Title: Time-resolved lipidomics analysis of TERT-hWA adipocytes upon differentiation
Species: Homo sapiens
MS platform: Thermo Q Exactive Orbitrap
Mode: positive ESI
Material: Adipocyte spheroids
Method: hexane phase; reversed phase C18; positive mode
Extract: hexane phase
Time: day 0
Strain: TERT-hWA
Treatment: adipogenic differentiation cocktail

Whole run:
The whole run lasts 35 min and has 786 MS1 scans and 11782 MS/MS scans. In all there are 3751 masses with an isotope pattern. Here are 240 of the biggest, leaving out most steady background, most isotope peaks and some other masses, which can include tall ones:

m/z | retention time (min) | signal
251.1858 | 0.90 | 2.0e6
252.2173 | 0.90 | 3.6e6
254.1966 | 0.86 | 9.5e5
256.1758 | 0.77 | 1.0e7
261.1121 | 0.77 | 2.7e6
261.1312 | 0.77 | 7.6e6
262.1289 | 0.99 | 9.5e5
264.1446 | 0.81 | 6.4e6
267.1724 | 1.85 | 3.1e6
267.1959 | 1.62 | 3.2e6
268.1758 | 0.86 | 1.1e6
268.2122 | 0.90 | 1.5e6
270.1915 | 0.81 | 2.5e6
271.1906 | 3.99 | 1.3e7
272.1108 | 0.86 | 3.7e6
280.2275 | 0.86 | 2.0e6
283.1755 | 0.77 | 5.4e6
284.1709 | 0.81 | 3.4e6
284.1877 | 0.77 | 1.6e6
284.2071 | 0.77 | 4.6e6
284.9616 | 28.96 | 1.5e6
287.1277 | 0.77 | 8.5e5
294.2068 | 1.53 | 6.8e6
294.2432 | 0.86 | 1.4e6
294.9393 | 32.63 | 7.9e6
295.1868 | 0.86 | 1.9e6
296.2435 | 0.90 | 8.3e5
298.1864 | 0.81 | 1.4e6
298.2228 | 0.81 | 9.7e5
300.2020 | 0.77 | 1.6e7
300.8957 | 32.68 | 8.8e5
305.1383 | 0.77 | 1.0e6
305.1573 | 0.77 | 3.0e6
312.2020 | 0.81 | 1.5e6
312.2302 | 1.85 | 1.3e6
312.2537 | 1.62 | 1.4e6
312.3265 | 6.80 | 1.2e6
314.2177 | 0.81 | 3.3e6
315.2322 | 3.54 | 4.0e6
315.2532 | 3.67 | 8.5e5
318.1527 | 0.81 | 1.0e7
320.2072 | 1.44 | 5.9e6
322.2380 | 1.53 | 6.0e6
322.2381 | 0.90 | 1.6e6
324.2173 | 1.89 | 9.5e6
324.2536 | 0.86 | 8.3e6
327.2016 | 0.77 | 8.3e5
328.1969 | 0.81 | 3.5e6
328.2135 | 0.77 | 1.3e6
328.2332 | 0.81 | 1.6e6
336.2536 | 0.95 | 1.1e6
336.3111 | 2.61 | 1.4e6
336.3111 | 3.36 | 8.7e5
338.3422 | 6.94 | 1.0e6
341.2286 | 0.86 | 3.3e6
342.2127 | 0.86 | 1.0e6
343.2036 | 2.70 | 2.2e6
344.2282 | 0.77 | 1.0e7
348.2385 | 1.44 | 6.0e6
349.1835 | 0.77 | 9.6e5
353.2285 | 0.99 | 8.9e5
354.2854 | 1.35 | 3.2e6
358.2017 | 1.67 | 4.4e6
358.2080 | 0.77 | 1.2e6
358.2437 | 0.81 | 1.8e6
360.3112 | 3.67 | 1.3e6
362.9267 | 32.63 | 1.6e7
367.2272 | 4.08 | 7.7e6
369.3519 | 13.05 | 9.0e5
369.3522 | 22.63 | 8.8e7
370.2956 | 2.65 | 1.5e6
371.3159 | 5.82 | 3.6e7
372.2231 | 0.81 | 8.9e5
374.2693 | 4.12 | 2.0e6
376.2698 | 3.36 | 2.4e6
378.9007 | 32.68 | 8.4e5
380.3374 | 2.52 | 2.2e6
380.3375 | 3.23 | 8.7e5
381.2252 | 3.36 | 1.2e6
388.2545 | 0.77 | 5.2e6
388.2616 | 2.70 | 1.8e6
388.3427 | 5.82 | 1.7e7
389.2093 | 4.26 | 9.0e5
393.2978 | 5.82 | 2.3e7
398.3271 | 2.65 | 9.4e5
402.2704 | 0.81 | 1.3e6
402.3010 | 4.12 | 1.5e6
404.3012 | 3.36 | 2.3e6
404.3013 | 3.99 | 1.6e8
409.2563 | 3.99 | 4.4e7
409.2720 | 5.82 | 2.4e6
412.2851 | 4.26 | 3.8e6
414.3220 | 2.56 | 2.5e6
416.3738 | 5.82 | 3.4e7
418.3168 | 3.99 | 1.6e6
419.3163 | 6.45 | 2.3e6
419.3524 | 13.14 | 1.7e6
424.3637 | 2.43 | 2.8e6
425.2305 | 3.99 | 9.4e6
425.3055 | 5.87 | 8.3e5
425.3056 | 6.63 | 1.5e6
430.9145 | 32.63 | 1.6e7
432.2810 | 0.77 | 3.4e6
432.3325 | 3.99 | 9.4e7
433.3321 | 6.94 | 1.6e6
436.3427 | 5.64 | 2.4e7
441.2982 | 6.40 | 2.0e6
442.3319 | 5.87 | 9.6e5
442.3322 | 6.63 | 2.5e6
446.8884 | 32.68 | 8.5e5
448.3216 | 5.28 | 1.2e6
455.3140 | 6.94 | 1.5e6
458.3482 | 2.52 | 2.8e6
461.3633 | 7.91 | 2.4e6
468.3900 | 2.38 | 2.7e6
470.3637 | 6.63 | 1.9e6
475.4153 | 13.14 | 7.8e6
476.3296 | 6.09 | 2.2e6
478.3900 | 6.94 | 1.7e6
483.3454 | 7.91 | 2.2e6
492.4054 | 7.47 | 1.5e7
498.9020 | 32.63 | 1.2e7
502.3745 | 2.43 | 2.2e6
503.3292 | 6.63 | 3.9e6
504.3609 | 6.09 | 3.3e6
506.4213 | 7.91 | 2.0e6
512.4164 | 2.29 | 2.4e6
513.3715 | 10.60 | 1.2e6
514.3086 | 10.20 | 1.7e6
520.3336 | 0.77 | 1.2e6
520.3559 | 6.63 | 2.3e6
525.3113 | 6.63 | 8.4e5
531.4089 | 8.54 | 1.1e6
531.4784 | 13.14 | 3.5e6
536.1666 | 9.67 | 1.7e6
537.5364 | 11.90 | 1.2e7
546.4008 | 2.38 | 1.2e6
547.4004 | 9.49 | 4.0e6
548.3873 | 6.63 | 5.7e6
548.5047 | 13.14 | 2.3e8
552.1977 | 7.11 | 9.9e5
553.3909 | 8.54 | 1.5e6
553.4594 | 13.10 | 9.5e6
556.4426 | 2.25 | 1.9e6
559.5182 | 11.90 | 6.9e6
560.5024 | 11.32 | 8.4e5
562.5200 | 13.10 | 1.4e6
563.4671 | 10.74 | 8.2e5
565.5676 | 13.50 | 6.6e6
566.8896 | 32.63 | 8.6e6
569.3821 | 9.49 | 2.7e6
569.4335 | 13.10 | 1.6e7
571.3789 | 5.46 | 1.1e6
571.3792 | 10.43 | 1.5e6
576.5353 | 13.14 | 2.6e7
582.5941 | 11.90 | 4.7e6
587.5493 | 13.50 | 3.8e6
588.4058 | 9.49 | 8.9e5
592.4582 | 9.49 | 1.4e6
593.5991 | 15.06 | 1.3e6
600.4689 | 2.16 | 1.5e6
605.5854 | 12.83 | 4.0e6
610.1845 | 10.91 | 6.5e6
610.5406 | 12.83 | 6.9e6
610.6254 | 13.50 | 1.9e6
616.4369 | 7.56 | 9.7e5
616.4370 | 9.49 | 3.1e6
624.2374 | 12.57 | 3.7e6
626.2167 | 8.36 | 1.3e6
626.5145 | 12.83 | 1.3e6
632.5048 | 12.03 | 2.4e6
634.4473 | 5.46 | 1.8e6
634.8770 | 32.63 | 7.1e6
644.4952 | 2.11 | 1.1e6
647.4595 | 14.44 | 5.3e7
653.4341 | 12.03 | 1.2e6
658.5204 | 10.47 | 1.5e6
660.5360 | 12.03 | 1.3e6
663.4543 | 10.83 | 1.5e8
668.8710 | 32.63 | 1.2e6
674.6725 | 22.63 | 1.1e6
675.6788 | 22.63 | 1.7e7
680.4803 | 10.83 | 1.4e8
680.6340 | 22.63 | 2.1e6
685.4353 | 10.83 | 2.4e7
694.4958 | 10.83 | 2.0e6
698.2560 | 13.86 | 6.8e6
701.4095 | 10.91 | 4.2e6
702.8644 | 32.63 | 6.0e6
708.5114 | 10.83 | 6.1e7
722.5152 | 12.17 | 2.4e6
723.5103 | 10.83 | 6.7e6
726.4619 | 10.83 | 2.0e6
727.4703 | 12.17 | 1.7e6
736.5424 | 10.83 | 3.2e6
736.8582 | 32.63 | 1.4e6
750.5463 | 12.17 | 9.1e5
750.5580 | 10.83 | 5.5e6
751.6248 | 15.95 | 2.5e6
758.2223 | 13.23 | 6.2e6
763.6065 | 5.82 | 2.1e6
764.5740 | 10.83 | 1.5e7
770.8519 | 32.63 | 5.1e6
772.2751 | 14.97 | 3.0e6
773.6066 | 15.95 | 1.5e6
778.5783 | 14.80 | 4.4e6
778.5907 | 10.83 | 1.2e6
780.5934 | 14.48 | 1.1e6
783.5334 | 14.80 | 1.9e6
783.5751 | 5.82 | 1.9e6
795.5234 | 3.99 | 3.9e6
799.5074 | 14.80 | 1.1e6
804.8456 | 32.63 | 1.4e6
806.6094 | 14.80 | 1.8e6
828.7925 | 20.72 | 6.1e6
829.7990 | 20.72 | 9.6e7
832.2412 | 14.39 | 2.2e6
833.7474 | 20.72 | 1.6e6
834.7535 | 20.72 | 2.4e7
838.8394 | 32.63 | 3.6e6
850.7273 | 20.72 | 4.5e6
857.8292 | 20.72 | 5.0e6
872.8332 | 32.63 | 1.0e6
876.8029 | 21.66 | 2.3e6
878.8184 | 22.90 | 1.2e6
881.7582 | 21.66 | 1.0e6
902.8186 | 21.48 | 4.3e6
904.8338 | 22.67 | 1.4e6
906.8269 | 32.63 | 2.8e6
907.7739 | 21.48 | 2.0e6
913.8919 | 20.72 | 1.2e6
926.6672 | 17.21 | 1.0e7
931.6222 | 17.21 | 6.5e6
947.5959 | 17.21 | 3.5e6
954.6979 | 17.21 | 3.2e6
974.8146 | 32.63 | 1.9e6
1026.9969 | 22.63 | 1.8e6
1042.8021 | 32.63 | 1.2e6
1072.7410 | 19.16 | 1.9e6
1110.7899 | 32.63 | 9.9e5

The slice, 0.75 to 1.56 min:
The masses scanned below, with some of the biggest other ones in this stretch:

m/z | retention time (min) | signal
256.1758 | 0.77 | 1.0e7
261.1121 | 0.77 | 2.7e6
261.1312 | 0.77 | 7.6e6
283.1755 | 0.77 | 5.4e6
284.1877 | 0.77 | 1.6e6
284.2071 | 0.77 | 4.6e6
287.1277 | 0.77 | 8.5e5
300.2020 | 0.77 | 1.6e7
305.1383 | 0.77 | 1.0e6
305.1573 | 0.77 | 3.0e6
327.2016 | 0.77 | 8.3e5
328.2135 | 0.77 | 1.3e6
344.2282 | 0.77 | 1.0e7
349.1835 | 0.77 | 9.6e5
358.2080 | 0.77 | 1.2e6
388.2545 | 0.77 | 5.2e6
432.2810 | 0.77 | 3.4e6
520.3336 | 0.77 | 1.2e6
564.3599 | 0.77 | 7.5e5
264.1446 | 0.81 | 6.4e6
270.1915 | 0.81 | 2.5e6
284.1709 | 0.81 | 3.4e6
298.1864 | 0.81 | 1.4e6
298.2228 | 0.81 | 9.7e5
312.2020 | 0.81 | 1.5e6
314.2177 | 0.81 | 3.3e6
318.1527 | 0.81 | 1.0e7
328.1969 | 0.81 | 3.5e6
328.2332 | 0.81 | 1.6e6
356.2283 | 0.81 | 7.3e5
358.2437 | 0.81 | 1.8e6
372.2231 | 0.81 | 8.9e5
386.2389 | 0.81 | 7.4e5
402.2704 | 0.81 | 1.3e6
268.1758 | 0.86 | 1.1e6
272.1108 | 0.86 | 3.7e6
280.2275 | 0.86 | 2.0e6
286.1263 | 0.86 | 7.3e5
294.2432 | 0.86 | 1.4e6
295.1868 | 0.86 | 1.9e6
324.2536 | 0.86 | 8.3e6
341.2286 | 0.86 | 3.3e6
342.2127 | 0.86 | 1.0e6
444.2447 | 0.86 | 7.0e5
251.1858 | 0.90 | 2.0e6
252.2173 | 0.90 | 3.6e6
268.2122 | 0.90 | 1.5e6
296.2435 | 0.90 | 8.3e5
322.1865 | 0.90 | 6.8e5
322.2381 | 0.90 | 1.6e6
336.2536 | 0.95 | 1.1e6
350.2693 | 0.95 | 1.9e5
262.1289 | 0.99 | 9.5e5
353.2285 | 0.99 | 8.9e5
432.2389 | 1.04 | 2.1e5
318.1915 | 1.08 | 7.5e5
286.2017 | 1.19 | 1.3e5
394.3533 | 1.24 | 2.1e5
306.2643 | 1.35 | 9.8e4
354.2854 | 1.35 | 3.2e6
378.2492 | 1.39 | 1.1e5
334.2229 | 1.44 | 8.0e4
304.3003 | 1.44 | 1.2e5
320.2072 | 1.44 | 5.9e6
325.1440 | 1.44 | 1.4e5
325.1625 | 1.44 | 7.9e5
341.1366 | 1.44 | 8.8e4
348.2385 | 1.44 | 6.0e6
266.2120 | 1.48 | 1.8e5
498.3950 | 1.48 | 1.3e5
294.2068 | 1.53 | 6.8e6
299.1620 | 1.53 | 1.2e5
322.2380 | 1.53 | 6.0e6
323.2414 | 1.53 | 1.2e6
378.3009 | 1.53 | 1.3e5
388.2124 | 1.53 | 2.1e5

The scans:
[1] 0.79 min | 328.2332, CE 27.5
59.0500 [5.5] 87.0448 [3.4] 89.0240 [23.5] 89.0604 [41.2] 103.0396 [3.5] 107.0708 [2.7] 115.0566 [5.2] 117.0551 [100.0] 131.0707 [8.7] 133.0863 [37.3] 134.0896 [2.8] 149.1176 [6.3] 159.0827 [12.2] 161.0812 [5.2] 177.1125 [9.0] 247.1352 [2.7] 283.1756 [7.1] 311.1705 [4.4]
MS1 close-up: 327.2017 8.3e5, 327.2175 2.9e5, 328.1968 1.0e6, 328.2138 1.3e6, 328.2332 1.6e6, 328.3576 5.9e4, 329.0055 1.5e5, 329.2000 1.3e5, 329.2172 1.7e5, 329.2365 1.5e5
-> Best ion formula, uncertain: C14H34NO7+. The spectrum may be mixed.
Assigned peaks: 283.1756 = C12H27O7+ (C2H7N lost) | 177.1125 = C8H17O4+ | 161.0812 = C7H13O4+ | 149.1176 = C7H17O3+ | 133.0863 = C6H13O3+ | 131.0707 = C6H11O3+ | 117.0551 = C5H9O3+ | 89.0604 = C4H9O2+ | 89.0240 = C3H5O3+ | 59.0500 = C3H7O+

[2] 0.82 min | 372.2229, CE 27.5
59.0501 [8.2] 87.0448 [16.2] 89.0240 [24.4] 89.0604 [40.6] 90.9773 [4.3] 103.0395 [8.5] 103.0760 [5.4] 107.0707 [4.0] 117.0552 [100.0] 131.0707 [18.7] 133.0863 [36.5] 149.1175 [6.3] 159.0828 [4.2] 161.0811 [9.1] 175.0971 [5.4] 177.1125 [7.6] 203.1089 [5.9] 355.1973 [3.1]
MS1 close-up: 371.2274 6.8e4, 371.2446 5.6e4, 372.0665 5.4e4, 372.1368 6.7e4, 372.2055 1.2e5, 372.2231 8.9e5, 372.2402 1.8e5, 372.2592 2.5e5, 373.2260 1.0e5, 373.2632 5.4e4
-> Likely COC(=O)COCCOCCOCCOCCOCCOCCO (C15H30O9, [M+NH4]+). Class: Carboxylic acids and derivatives.
Ranked candidates for C15H30O9 [M+NH4]+: 0.71 COC(=O)COCCOCCOCCOCCOCCOCCO | 0.05 O=C(O)CCOCCOCCOCCOCCOCCOCCO | 0.24 none of these
Assigned peaks: 177.1125 = C8H17O4+ from *CCOCCOCCOCCO | 175.0971 = C8H15O4+ | 161.0811 = C7H13O4+ | 149.1175 = C7H17O3+ | 133.0863 = C6H13O3+ from *CCOCCOCCO | 131.0707 = C6H11O3+ | 117.0552 = C5H9O3+ | 103.0760 = C5H11O2+ | 103.0395 = C4H7O3+ | 89.0604 = C4H9O2+ from *CCOCCO | 89.0240 = C3H5O3+ | 87.0448 = C4H7O2+ | 59.0501 = C3H7O+

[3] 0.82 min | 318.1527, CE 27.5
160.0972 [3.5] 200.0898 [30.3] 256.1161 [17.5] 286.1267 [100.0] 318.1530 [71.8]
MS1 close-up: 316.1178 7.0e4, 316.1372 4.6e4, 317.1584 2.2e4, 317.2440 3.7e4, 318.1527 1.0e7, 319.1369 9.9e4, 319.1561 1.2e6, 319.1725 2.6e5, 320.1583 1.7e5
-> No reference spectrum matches. Formula candidates: C12H25NNaO7+, score 0.65. If right, neutral C12H25NO7, [M+Na]+. Assuming C12H25NNaO7+: assigned ions: 286.1267 C11H21NNaO6+, 256.1161 C10H19NNaO5+, 200.0898 C7H15NNaO4+. Precursor loses CH4O to 286.1267.

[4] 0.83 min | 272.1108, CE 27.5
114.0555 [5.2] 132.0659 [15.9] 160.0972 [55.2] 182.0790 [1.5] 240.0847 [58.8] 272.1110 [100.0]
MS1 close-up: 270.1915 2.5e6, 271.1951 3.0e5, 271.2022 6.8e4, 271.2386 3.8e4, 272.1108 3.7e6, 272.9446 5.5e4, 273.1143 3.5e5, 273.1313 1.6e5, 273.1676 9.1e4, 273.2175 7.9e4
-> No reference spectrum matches. Formula candidates: C10H19NNaO6+, score 0.66. If right, neutral C10H19NO6, [M+Na]+. Assuming C10H19NNaO6+: peaks explained: 240.0847 C9H15NNaO5+, 160.0972 C7H14NO3+, 132.0659 C5H10NO3+, 114.0555 C5H8NO2+. Precursor loses CH4O to 240.0847.

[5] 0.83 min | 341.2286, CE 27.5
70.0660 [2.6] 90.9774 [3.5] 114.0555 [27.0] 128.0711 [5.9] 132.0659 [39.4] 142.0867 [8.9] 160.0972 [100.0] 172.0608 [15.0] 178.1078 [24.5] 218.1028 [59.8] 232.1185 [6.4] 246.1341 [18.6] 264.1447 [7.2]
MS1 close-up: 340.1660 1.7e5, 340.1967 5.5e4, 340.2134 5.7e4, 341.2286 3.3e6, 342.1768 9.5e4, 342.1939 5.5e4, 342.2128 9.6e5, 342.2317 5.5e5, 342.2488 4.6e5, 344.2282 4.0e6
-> Best ion formula, uncertain: C14H33N2O7+. This ion alone may not settle the call.
Assigned peaks: 264.1447 = C11H22NO6+ | 246.1341 = C11H20NO5+ | 178.1078 = C7H16NO4+ | 172.0608 = C7H10NO4+ | 160.0972 = C7H14NO3+ | 142.0867 = C7H12NO2+ | 132.0659 = C5H10NO3+ | 128.0711 = C6H10NO2+ | 114.0555 = C5H8NO2+

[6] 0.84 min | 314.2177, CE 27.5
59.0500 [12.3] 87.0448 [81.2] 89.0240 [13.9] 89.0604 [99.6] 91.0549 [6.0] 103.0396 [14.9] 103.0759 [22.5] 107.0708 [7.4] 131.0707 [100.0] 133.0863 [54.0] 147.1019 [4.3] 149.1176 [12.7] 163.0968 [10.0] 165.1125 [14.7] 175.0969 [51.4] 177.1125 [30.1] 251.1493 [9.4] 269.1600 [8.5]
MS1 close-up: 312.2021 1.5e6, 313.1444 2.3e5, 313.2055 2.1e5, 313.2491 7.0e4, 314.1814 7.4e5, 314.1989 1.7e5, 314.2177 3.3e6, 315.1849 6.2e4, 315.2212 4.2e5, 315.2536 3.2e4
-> Ion C13H32NO7+, likely [M+NH4]+ of C13H28O7; structure open. Class: Organooxygen compounds.
Assigned peaks: 269.1600 = C11H25O7+ (C2H7N lost) | 251.1493 = C11H23O6+ | 165.1125 = C7H17O4+ | 163.0968 = C7H15O4+ | 149.1176 = C7H17O3+ | 147.1019 = C7H15O3+ | 133.0863 = C6H13O3+ | 131.0707 = C6H11O3+ | 107.0708 = C4H11O3+ | 103.0759 = C5H11O2+ | 103.0396 = C4H7O3+ | 91.0549 = C7H7+ | 89.0604 = C4H9O2+ | 89.0240 = C3H5O3+ | 87.0448 = C4H7O2+ | 59.0500 = C3H7O+

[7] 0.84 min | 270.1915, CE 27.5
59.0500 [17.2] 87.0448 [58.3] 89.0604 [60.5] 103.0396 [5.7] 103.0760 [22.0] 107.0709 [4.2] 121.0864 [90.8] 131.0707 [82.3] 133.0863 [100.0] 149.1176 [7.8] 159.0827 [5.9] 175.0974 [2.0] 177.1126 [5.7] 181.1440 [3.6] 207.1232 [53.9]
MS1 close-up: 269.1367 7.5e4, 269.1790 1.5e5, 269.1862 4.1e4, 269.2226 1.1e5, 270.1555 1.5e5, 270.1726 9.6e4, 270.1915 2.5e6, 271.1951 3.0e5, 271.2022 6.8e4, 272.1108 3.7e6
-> Ion C11H28NO6+, likely [M+NH4]+ of C11H24O6; structure open. Class: Organooxygen compounds.
Assigned peaks: 207.1232 = C9H19O5+ | 177.1126 = C8H17O4+ | 149.1176 = C7H17O3+ | 133.0863 = C6H13O3+ | 131.0707 = C6H11O3+ | 121.0864 = C5H13O3+ | 107.0709 = C4H11O3+ | 103.0760 = C5H11O2+ | 103.0396 = C4H7O3+ | 89.0604 = C4H9O2+ | 87.0448 = C4H7O2+ | 59.0500 = C3H7O+

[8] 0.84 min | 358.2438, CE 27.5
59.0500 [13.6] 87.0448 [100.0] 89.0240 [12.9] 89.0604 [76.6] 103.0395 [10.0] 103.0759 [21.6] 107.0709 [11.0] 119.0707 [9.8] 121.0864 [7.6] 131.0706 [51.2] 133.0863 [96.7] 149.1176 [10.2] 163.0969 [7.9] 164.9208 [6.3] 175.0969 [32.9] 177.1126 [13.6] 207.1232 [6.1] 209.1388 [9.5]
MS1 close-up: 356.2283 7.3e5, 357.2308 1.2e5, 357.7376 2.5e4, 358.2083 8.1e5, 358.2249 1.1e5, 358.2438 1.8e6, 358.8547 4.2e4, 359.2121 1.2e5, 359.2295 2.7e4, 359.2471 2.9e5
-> Best ion formula, uncertain: C15H36NO8+.
Ranked candidates for C15H32O8 [M+NH4]+: 0.14 COCCOCCOCCOCCOCCOCCOCCO | 0.11 OCCCOCCOCCOCCOCCOCCOCCO | 0.75 none of these
Assigned peaks: 209.1388 = C9H21O5+ | 177.1126 = C8H17O4+ | 175.0969 = C8H15O4+ | 163.0969 = C7H15O4+ | 149.1176 = C7H17O3+ | 133.0863 = C6H13O3+ | 131.0706 = C6H11O3+ | 121.0864 = C5H13O3+ | 119.0707 = C5H11O3+ | 107.0709 = C4H11O3+ | 103.0759 = C5H11O2+ | 103.0395 = C4H7O3+ | 89.0604 = C4H9O2+ | 89.0240 = C3H5O3+ | 87.0448 = C4H7O2+ | 59.0500 = C3H7O+

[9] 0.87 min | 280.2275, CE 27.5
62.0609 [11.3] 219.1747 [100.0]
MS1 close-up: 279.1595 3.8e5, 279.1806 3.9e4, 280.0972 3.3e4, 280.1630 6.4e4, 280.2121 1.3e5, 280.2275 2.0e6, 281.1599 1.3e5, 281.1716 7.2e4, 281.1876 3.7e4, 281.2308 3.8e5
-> Ion C17H30NO2+, likely [M+H]+ of C17H29NO2; structure open. Class: Benzene and substituted derivatives.
Ranked candidates for C17H29NO2 [M+H]+: 0.18 2,6-ditert-butyl-4-[(2-hydroxyethylamino)methyl]phenol, CC(C)(C)c1cc(CNCCO)cc(C(C)(C)C)c1O | 0.82 none of these
Assigned peaks: 219.1747 = C15H23O+ (C2H7NO lost) | 62.0609 = C2H8NO+

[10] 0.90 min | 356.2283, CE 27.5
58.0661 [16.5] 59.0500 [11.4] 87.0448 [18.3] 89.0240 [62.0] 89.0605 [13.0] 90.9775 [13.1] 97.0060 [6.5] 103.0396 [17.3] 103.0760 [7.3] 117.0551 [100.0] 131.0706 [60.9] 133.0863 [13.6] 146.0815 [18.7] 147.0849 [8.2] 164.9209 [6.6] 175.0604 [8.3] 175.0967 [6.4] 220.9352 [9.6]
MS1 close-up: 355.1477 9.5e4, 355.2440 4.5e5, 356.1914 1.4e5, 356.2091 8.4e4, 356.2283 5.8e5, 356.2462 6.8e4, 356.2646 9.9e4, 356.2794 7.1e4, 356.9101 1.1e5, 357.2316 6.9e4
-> Ion C15H34NO8+, likely [M+NH4]+ of C15H30O8; structure open.
Ranked candidates for C15H30O8 [M+NH4]+: 0.26 CCOC(=O)COCCOCCOCCOCCOCCOC | 0.74 none of these
Assigned peaks: 175.0967 = C8H15O4+ | 175.0604 = C7H11O5+ | 133.0863 = C6H13O3+ | 131.0706 = C6H11O3+ | 117.0551 = C5H9O3+ | 103.0760 = C5H11O2+ | 103.0396 = C4H7O3+ | 89.0605 = C4H9O2+ | 89.0240 = C3H5O3+ | 87.0448 = C4H7O2+ | 59.0500 = C3H7O+

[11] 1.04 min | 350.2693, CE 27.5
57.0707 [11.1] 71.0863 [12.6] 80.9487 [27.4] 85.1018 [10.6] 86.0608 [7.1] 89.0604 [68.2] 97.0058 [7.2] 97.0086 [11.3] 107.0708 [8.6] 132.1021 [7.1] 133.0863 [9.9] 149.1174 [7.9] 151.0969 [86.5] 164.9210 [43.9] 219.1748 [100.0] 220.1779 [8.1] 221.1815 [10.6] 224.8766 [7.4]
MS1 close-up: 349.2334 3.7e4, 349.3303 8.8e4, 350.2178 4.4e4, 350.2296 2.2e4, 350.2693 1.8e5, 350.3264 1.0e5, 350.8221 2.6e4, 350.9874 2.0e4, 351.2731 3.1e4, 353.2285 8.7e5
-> Composition C21H36NO3+; not identified further.
Assigned peaks: 219.1748 = C15H23O+ | 149.1174 = C7H17O3+ | 132.1021 = C6H14NO2+ | 107.0708 = C4H11O3+ | 86.0608 = C4H8NO+ | 85.1018 = C6H13+ | 71.0863 = C5H11+ | 57.0707 = C4H9+

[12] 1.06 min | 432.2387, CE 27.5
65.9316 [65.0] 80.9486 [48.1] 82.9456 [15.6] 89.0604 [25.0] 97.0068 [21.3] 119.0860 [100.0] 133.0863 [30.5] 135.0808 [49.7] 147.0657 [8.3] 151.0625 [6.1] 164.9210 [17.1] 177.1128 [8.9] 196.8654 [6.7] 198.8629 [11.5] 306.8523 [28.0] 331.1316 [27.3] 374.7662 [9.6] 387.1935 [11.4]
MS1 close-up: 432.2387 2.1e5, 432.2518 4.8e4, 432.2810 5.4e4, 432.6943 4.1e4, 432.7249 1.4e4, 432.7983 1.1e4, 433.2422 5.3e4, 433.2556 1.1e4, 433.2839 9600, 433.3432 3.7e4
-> Best ion formula, uncertain: C24H34NO6+. Much of the strong signal is not assigned to this ion.

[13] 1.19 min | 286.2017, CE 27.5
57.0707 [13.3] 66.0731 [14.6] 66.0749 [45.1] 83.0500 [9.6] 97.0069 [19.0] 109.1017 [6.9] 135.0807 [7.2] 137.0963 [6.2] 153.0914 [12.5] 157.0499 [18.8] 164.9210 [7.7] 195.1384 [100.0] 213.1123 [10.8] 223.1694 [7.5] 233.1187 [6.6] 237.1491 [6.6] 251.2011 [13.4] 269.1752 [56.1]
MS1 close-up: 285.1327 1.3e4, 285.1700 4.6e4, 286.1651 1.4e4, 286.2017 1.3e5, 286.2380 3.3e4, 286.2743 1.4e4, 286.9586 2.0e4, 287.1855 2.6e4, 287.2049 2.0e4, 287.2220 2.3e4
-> Ion C15H28NO4+, likely [M+NH4]+ of C15H24O4; structure open.
Assigned peaks: 269.1752 = C15H25O4+ (NH3 lost) | 237.1491 = C14H21O3+ | 223.1694 = C14H23O2+ (CH5NO2 lost) | 213.1123 = C11H17O4+ (C4H11N lost) | 195.1384 = C12H19O2+ (C3H9NO2 lost) | 157.0499 = C7H9O4+ | 153.0914 = C9H13O2+ | 137.0963 = C9H13O+ | 135.0807 = C9H11O+ | 109.1017 = C8H13+ | 83.0500 = C5H7O+ | 57.0707 = C4H9+

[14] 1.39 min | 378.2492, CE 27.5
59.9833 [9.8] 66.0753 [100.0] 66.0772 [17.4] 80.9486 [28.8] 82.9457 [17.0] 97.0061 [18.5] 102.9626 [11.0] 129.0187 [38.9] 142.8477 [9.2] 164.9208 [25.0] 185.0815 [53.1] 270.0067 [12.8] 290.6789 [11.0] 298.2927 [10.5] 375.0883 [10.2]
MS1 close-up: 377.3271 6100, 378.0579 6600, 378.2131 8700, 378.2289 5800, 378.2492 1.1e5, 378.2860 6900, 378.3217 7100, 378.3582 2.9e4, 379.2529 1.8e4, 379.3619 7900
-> Best ion formula, uncertain: C18H36NO7+. Much of the strong signal is not assigned to this ion.

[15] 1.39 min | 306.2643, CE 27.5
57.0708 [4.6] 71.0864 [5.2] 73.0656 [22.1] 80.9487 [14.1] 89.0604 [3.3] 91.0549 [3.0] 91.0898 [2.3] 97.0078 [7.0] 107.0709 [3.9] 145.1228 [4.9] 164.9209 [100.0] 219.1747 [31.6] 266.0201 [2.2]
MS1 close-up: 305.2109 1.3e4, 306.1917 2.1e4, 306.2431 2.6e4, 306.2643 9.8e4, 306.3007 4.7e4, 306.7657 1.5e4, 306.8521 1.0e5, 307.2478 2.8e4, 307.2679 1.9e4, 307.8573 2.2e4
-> Best ion formula, uncertain: C16H36NO4+. This ion alone may not settle the call. Much of the strong signal is not assigned to this ion. The spectrum may be mixed.

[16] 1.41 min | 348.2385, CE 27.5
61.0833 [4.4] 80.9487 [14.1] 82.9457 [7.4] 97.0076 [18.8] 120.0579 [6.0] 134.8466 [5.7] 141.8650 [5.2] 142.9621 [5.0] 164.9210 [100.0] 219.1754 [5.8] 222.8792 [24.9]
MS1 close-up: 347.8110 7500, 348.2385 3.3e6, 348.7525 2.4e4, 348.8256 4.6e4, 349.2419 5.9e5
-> Best ion formula, uncertain: C17H34NO6+. This spectrum alone may not be enough to confirm it. Much of the strong signal is not assigned to this ion.

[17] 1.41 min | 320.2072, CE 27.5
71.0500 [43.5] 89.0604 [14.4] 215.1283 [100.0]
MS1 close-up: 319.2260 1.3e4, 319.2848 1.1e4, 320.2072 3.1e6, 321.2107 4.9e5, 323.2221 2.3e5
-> Likely Tributyrin (C4:0), CCCC(=O)OCC(COC(=O)CCC)OC(=O)CCC (C15H26O6, [M+NH4]+).
Ranked candidates for C15H26O6 [M+NH4]+: 0.80 Tributyrin (C4:0), CCCC(=O)OCC(COC(=O)CCC)OC(=O)CCC | 0.04 2,3-bis(2-methylpropanoyloxy)propyl 2-methylpropanoate, CC(C)C(=O)OCC(COC(=O)C(C)C)OC(=O)C(C)C | 0.16 none of these
Assigned peaks: 215.1283 = C11H19O4+ | 89.0604 = C4H9O2+ from *OC(=O)CCC | 71.0500 = C4H7O+ from *C(=O)CCC

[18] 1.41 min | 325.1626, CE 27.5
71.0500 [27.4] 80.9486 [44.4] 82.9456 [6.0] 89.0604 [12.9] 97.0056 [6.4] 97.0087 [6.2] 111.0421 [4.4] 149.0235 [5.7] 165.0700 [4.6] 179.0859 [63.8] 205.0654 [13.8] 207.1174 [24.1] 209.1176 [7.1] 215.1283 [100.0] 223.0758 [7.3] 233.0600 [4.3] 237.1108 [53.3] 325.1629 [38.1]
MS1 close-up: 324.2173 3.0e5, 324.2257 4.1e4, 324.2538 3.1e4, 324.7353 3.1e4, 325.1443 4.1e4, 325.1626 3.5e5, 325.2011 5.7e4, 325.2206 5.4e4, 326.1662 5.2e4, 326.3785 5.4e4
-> Comes out with scan 17, and the two masses fit one molecule, C15H26O6, as [M+NH4]+ there and [M+Na]+ here. Likely Tributyrin (C4:0), CCCC(=O)OCC(COC(=O)CCC)OC(=O)CCC (C15H26O6, [M+Na]+). Class: Glycerolipids.
Ranked candidates for C15H26O6 [M+Na]+: 0.83 Tributyrin (C4:0), CCCC(=O)OCC(COC(=O)CCC)OC(=O)CCC | 0.04 1,1-di(butanoyloxy)propyl butanoate, CCCC(=O)OC(CC)(OC(=O)CCC)OC(=O)CCC | 0.03 2,3-bis(2-methylpropanoyloxy)propyl 2-methylpropanoate, CC(C)C(=O)OCC(COC(=O)C(C)C)OC(=O)C(C)C | 0.10 none of these
Assigned peaks: 325.1629 = C15H26NaO6+ (precursor) | 237.1108 = C11H18NaO4+ (C4H8O2 lost) | 215.1283 = C11H19O4+ | 209.1176 = C12H17O3+ | 165.0700 = C13H9+ | 149.0235 = C8H5O3+ | 111.0421 = C4H8NaO2+ | 89.0604 = C4H9O2+ from *OC(=O)CCC | 71.0500 = C4H7O+ from *C(=O)CCC

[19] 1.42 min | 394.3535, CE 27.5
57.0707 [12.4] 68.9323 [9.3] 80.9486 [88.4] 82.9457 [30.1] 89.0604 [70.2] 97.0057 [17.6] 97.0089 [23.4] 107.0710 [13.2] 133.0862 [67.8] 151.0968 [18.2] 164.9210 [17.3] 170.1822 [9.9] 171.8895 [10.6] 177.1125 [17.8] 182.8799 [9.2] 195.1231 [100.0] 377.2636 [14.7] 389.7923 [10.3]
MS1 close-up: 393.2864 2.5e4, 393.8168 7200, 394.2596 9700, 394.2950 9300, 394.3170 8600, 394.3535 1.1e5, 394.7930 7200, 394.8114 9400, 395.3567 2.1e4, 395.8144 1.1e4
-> Ion C21H48NO5+, likely [M+NH4]+ of C21H44O5; structure open. Class: Organooxygen compounds.
Ranked candidates for C21H44O5 [M+NH4]+: 0.23 2-[2-[2-(2-tridecoxyethoxy)ethoxy]ethoxy]ethanol, CCCCCCCCCCCCCOCCOCCOCCOCCO | 0.04 CCCCCCCCCCCC(C)OCCOCCOCCOCCO (in silico) | 0.73 none of these
Assigned peaks: 195.1231 = C8H19O5+ | 151.0968 = C6H15O4+ | 107.0710 = C4H11O3+ | 57.0707 = C4H9+

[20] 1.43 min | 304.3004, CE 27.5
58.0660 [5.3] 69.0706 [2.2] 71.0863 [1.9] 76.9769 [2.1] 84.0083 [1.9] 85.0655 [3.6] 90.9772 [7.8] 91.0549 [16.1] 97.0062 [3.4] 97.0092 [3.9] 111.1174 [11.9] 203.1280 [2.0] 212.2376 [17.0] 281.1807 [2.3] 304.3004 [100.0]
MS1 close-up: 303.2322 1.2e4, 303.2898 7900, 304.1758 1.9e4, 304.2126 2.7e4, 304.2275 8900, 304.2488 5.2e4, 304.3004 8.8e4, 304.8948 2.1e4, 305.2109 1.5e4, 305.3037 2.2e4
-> Composition C21H38N+; not identified further. Class: Benzene and substituted derivatives.
Assigned peaks: 304.3004 = C21H38N+ (precursor) | 212.2376 = C14H30N+ (C7H8 lost) | 111.1174 = C8H15+ | 91.0549 = C7H7+ | 71.0863 = C5H11+ | 69.0706 = C5H9+ | 58.0660 = C3H8N+

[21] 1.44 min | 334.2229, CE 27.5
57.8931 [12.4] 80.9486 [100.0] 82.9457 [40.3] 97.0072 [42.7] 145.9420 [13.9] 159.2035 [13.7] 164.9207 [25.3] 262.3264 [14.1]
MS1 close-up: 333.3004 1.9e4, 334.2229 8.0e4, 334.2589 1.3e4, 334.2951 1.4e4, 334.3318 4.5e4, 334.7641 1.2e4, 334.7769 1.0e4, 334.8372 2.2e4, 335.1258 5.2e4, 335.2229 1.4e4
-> Best ion formula, uncertain: C16H32NO6+. This ion alone may not settle the call. Much of the strong signal is not assigned to this ion. The spectrum may be mixed.

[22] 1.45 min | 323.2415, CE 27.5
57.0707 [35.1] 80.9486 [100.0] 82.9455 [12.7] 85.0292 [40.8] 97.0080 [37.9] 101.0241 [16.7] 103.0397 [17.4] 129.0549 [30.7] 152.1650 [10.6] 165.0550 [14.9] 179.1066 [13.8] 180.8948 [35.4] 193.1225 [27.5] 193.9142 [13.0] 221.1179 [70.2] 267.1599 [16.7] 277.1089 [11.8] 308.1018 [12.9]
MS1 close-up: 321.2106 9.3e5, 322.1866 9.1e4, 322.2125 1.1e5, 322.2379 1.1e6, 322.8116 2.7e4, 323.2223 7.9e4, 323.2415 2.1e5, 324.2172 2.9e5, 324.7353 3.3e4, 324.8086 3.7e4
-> Best ion formula, uncertain: C19H32NO3+. What was isolated is the M+1 isotope of that ion.

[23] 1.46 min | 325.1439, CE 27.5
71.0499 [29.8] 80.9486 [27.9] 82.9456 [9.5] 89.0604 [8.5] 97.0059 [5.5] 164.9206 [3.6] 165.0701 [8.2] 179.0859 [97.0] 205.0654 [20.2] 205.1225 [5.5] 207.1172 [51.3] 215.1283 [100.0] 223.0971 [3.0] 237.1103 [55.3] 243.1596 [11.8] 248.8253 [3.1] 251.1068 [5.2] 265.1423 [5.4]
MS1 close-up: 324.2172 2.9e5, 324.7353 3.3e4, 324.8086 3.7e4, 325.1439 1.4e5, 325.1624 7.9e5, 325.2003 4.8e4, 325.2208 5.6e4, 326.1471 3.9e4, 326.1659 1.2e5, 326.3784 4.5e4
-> Ion C20H21O4+, likely [M+H]+ of C20H20O4; structure open. The spectrum may be mixed.
Assigned peaks: 251.1068 = C17H15O2+ (C3H6O2 lost) | 207.1172 = C16H15+ | 205.1225 = C13H17O2+ | 205.0654 = C15H9O+ | 179.0859 = C14H11+ | 165.0701 = C13H9+ | 71.0499 = C4H7O+

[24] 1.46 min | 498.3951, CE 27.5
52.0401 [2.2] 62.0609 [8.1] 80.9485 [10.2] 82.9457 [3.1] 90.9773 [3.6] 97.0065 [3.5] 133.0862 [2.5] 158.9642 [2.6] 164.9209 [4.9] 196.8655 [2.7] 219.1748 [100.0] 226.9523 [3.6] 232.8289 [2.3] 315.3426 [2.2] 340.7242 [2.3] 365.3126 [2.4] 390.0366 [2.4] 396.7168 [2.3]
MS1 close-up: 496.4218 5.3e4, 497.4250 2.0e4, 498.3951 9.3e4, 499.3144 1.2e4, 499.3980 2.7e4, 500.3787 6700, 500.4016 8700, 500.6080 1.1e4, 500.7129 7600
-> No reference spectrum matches. Formula candidates: C32H52NO3+, score 0.39.

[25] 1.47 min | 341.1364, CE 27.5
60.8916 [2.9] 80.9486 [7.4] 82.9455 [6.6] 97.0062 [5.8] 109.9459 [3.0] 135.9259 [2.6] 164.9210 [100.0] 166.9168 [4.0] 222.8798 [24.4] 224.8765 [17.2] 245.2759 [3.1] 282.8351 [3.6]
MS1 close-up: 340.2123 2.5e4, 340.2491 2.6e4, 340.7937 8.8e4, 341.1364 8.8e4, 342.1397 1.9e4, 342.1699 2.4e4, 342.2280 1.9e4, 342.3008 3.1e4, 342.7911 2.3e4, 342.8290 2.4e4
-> Elutes with scan 17, and together they fit one molecule, C15H26O6, as [M+NH4]+ there and [M+K]+ here. That would make the ion C15H26KO6+.

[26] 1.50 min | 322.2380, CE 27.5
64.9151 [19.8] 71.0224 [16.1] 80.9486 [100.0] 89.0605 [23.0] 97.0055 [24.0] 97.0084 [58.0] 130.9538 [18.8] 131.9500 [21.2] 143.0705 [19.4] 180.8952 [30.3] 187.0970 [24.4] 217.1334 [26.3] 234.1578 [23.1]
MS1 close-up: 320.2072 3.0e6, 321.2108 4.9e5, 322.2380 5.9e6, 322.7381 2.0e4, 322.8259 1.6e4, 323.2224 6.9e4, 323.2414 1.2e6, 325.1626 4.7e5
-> Best ion formula, uncertain: C19H32NO3+. This scan alone may not settle the call. Much of the strong signal is not assigned to this ion.

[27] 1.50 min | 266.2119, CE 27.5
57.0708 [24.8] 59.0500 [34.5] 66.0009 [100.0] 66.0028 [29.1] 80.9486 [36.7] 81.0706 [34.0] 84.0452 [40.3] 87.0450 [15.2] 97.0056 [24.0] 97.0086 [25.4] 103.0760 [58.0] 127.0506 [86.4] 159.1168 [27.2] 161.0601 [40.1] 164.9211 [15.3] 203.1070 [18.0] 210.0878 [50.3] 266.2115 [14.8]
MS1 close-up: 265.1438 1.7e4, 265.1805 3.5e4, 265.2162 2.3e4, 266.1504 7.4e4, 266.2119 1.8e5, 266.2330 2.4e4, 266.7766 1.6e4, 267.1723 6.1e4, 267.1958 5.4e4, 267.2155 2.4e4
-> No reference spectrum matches. No formula scored well. Fragments with one fitting formula: 103.0760 C5H11O2+.

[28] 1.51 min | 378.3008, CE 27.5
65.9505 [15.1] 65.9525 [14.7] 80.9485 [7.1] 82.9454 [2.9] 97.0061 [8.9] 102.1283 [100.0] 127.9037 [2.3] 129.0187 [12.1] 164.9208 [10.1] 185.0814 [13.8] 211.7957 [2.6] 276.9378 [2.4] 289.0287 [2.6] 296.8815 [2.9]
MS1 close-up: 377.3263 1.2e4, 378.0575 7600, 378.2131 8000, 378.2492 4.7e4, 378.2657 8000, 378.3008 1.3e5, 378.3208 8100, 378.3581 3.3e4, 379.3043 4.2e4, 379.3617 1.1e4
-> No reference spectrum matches. Formula candidates: C23H40NO3+, score 0.18. Fragments with one fitting formula: 129.0187 C5H5O4+, 102.1283 C6H16N+.

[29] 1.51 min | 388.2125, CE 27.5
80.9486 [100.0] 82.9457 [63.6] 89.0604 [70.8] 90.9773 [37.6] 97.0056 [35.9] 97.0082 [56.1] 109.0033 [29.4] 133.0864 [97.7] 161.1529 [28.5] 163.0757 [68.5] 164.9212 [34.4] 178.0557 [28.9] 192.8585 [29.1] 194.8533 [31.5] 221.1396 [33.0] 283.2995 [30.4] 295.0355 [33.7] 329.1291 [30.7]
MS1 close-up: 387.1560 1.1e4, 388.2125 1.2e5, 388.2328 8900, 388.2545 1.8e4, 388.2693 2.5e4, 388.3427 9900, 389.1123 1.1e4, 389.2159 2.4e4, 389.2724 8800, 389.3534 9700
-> Best ion formula, uncertain: C22H30NO5+. This spectrum alone may not be enough to confirm it. Much of the strong signal is not assigned to this ion.

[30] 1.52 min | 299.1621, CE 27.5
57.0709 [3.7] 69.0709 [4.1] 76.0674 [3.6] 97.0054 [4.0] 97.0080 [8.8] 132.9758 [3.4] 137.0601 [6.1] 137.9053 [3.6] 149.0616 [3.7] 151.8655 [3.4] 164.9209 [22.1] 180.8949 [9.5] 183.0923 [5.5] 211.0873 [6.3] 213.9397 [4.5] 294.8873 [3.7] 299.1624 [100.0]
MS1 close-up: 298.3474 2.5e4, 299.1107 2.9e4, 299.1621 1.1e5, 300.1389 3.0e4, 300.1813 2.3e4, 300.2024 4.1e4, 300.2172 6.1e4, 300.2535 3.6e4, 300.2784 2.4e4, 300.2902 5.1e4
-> Best ion formula, uncertain: C17H24NaO3+. This ion alone may not settle the call.

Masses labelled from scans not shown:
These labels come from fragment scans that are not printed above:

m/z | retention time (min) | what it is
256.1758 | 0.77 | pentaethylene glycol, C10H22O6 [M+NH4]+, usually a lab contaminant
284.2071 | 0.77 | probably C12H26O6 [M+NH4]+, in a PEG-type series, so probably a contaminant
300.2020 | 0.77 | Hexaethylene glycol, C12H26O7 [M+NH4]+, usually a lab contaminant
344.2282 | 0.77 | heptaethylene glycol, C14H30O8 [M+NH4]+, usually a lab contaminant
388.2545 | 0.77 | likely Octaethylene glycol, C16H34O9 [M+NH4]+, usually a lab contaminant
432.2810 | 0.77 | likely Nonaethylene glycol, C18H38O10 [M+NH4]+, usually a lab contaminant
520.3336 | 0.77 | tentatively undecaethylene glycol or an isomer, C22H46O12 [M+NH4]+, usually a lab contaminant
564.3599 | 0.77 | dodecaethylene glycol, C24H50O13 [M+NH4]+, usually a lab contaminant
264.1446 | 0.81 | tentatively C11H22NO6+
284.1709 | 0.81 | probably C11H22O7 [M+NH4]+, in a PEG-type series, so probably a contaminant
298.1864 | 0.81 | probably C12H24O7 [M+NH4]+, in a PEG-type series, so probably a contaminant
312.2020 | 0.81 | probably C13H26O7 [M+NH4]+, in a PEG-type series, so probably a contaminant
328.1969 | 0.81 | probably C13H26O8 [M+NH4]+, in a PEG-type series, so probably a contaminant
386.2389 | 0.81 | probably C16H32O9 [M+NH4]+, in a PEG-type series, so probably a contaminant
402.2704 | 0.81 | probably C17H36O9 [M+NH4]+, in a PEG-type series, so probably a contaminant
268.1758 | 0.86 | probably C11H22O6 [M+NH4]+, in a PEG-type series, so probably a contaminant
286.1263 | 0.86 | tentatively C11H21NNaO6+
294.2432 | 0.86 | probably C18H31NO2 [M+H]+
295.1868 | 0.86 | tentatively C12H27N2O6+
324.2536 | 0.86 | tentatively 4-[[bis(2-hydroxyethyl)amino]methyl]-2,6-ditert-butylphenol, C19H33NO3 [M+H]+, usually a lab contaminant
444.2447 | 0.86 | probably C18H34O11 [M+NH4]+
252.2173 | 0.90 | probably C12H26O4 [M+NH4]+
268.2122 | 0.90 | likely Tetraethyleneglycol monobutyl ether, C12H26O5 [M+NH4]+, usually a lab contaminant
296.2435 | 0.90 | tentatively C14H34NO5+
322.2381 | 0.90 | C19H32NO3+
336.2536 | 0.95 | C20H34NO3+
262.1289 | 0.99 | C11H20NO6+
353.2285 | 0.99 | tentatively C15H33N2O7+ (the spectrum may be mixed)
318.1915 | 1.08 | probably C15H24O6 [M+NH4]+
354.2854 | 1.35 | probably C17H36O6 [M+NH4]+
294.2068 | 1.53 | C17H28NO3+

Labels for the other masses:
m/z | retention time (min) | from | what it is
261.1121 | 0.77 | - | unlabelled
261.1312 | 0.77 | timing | probably [M+Na]+ of the molecule that gives 256.1758 (pentaethylene glycol), usually a lab contaminant
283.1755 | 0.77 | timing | probably [M+H]+ of the molecule that gives 300.2020 (Hexaethylene glycol), usually a lab contaminant
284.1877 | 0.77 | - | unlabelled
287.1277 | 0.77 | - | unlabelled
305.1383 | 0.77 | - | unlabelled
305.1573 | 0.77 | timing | probably [M+Na]+ of the molecule that gives 300.2020 (Hexaethylene glycol), usually a lab contaminant
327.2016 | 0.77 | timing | probably [M+H]+ of the molecule that gives 344.2282 (heptaethylene glycol), usually a lab contaminant
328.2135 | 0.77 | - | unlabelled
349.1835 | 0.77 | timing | probably [M+Na]+ of the molecule that gives 344.2282 (heptaethylene glycol), usually a lab contaminant
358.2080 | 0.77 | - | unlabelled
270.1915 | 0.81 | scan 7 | probably C11H24O6 [M+NH4]+, in a PEG-type series, so probably a contaminant
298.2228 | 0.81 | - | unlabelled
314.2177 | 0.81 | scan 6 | probably C13H28O7 [M+NH4]+, in a PEG-type series, so probably a contaminant
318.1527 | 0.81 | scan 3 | unlabelled
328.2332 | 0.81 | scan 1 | tentatively C14H34NO7+ (the spectrum may be mixed), in a PEG-type series, so probably a contaminant
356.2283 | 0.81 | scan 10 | probably C15H30O8 [M+NH4]+, in a PEG-type series, so probably a contaminant
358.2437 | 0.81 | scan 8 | tentatively C15H36NO8+, in a PEG-type series, so probably a contaminant
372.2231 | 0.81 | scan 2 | likely COC(=O)COCCOCCOCCOCCOCCOCCO, C15H30O9 [M+NH4]+, usually a lab contaminant
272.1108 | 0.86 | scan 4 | unlabelled
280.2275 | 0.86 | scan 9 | probably C17H29NO2 [M+H]+
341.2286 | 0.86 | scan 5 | tentatively C14H33N2O7+
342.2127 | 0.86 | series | likely an ethoxylated polymer, one of a series with steps of C2H4O
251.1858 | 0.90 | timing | probably [M+H]+ of the molecule that gives 268.2122 (likely Tetraethyleneglycol monobutyl ether), usually a lab contaminant
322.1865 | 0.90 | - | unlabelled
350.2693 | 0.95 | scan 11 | C21H36NO3+
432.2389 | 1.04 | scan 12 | tentatively C24H34NO6+ (the spectrum may be mixed)
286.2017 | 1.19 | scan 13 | probably C15H24O4 [M+NH4]+
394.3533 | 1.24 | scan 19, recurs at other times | probably C21H44O5 [M+NH4]+ (perhaps background, or a peak's tail)
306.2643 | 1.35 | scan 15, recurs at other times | tentatively C16H36NO4+ (the spectrum may be mixed) (perhaps background, or a peak's tail)
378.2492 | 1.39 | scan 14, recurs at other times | tentatively C18H36NO7+ (the spectrum may be mixed) (perhaps background, or a peak's tail)
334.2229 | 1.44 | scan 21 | tentatively C16H32NO6+ (the spectrum may be mixed)
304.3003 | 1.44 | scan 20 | C21H38N+
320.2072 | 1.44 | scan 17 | likely Tributyrin (C4:0), C15H26O6 [M+NH4]+
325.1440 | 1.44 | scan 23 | probably C20H20O4 [M+H]+ (the spectrum may be mixed)
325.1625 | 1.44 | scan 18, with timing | probably [M+Na]+ of the molecule that gives 320.2072 (likely Tributyrin (C4:0))
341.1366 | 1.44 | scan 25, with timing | probably [M+K]+ of the molecule that gives 320.2072 (likely Tributyrin (C4:0))
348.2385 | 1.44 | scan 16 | tentatively C17H34NO6+ (the spectrum may be mixed)
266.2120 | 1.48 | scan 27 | unlabelled
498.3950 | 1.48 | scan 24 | unlabelled
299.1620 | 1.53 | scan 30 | tentatively C17H24NaO3+
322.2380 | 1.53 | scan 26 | tentatively C19H32NO3+ (the spectrum may be mixed)
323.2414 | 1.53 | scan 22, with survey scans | probably an isotope peak of 322.2380
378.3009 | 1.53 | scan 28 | unlabelled
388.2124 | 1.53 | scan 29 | tentatively C22H30NO5+ (the spectrum may be mixed)

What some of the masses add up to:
- At 0.77 min, 3 masses probably come from one molecule, Hexaethylene glycol (C12H26O7), usually a lab contaminant: 300.2020 [M+NH4]+, 283.1755 [M+H]+ and 305.1573 [M+Na]+.
- At 0.77 min, 3 masses probably come from one molecule, heptaethylene glycol (C14H30O8), usually a lab contaminant: 344.2282 [M+NH4]+, 327.2016 [M+H]+ and 349.1835 [M+Na]+.
- At 0.77 min, 2 masses probably come from one molecule, pentaethylene glycol (C10H22O6), usually a lab contaminant: 256.1758 [M+NH4]+ and 261.1312 [M+Na]+.
- At 0.90 min, 2 masses probably come from one molecule, likely Tetraethyleneglycol monobutyl ether (C12H26O5), usually a lab contaminant: 268.2122 [M+NH4]+ and 251.1858 [M+H]+.
- At 1.44 min, 3 masses probably come from one molecule, likely Tributyrin (C4:0) (C15H26O6): 320.2072 [M+NH4]+, 325.1625 [M+Na]+ and 341.1366 [M+K]+.